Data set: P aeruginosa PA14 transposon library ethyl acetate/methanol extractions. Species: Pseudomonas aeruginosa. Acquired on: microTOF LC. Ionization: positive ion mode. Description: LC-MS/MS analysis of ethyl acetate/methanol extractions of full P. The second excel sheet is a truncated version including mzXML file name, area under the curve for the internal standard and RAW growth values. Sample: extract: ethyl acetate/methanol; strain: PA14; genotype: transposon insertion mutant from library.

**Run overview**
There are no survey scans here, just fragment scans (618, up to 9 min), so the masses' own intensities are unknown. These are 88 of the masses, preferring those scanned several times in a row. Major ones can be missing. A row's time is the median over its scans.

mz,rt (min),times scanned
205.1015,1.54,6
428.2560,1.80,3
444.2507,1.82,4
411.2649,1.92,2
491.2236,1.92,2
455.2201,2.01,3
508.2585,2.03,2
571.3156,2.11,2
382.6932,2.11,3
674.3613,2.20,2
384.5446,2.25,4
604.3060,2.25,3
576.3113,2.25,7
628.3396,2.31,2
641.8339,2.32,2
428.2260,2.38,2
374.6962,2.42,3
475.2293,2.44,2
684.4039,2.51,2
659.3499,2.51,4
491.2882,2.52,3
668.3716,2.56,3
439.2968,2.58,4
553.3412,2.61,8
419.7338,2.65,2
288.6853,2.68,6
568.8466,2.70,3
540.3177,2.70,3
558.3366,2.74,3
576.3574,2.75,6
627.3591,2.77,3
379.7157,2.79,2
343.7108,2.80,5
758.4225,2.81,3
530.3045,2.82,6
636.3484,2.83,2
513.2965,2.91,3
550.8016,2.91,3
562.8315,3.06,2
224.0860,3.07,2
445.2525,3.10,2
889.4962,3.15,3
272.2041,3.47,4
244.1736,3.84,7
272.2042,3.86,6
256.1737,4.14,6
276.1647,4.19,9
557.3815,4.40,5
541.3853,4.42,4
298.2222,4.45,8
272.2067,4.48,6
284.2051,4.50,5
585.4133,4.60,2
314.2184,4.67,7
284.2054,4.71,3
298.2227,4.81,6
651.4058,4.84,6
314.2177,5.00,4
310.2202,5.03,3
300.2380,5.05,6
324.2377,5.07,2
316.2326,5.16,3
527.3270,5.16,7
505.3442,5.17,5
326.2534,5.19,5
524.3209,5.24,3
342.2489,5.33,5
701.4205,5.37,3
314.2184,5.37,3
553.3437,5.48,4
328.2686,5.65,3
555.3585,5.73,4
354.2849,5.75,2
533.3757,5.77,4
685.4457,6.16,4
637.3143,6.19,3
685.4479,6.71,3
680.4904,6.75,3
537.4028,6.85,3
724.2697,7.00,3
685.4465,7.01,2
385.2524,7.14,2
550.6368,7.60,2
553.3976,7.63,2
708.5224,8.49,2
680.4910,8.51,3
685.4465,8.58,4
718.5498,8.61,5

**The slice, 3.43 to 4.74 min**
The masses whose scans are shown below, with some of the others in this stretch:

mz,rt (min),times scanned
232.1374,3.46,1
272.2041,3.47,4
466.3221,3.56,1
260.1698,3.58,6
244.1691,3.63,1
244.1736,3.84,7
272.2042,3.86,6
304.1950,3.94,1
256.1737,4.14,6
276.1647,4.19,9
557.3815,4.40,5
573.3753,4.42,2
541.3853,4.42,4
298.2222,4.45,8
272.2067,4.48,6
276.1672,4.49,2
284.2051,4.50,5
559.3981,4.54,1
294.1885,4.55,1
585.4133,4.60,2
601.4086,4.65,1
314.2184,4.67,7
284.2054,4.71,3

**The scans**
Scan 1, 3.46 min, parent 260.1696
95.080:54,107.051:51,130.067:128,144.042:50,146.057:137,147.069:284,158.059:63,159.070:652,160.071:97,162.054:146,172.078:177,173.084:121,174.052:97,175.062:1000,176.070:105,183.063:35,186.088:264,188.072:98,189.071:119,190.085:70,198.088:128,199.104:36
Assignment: Probably not a sample metabolite as such: calcium adduct ion, CaC15H26N+.

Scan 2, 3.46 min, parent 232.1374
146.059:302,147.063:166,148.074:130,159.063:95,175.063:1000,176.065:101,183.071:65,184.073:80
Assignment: Likely formula C14H17NO2 ([M+H]+, ion C14H18NO2+).
Peak assignments: 146.059: C9H8NO+ loss of C5H10O; 148.074: C9H10NO+ loss of C5H8O

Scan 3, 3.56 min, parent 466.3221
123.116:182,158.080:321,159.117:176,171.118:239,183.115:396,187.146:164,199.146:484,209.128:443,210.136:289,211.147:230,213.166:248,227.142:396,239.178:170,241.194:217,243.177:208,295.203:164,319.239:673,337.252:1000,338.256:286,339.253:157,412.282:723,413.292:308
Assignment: Ion formula probably C26H44NO6+.
Peak assignments: 123.116: C9H15+; 158.080: C7H12NO3+; 159.117: C12H15+; 171.118: C13H15+; 199.146: C15H19+; 211.147: C16H19+; 213.166: C16H21+; 227.142: C16H19O+; 239.178: C18H23+; 241.194: C18H25+; 319.239: C24H31+; 337.252: C24H33O+; 339.253: C20H35O4+

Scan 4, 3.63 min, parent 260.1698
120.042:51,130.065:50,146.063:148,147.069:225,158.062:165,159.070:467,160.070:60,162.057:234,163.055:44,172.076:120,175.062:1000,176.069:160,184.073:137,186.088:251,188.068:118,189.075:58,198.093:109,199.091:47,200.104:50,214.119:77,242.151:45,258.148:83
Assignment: Probably not a sample metabolite as such: calcium adduct ion, CaC15H26N+.

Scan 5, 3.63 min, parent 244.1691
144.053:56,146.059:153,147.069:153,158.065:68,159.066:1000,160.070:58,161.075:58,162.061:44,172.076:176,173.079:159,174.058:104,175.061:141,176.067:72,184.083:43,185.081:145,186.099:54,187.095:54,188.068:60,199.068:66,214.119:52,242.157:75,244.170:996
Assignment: Likely formula C16H21NO ([M+H]+, ion C16H22NO+). Much of the strong signal is not assigned to this ion.

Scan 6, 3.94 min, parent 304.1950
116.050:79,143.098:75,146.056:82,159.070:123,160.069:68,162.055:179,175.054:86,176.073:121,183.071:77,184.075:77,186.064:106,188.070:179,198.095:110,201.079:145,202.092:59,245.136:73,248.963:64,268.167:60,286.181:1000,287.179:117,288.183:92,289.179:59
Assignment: Ion formula probably C18H26NO3+. A better scan would help confirm this.
Peak assignments: 116.050: C8H6N+; 162.055: C9H8NO2+; 188.070: C11H10NO2+; 268.167: C18H22NO+ loss of 2 H2O; 286.181: C18H24NO2+ loss of H2O

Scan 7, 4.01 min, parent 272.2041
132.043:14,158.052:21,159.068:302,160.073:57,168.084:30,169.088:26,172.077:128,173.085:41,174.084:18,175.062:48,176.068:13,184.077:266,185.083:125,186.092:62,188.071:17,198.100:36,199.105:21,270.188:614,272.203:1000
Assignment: Ion formula probably C18H26NO+. A better scan would help confirm this.

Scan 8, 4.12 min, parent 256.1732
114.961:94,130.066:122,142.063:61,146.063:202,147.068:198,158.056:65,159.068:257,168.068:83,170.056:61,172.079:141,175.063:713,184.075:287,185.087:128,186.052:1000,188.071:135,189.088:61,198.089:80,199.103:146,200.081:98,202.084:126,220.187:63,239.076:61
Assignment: Ion formula probably C17H22NO+. Much of the strong signal is not assigned to this ion.

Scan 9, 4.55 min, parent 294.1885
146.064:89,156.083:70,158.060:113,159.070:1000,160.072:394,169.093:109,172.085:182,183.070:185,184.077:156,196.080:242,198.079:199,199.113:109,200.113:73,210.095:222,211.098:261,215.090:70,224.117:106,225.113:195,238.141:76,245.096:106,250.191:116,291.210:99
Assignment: Ion formula probably C20H24NO+. A better scan would help confirm this. Much of the strong signal is not assigned to this ion.

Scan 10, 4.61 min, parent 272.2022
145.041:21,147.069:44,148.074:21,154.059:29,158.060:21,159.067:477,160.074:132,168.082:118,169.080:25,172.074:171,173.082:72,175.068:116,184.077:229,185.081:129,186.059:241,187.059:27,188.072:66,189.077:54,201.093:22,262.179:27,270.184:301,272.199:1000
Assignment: Likely formula C18H25NO ([M+H]+, ion C18H26NO+).

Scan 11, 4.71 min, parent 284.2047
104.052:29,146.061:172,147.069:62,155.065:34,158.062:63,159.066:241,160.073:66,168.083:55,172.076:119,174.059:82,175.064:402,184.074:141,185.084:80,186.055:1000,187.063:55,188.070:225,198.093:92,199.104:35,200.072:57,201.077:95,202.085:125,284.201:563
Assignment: Ion formula probably C19H26NO+. A better scan would help confirm this. Much of the strong signal is not assigned to this ion.

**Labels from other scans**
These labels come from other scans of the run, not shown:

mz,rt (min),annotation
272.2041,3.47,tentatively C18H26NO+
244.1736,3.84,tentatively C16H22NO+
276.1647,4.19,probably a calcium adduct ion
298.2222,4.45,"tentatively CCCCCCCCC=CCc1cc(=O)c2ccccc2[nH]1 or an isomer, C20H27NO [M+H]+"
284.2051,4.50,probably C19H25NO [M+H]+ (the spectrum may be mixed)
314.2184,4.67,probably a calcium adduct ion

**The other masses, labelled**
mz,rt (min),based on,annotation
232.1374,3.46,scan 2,probably C14H17NO2 [M+H]+
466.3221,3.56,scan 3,tentatively C26H44NO6+
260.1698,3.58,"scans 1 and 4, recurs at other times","probably a calcium adduct ion (perhaps background, or a peak's tail)"
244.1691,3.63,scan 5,probably C16H21NO [M+H]+ (the spectrum may be mixed)
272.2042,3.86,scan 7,tentatively C18H26NO+
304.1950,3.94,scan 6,tentatively C18H26NO3+
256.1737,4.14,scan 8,tentatively C17H22NO+ (the spectrum may be mixed)
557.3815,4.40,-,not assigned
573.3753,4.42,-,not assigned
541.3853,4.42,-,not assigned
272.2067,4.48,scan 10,probably C18H25NO [M+H]+
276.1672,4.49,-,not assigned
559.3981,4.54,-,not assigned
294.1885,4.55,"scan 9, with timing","tentatively C20H24NO+ (the spectrum may be mixed), though it may just be [M+Na]+ of the molecule that gives 272.2067 (C18H25NO)"
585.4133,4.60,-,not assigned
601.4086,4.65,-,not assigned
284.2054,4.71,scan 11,tentatively C19H26NO+ (the spectrum may be mixed)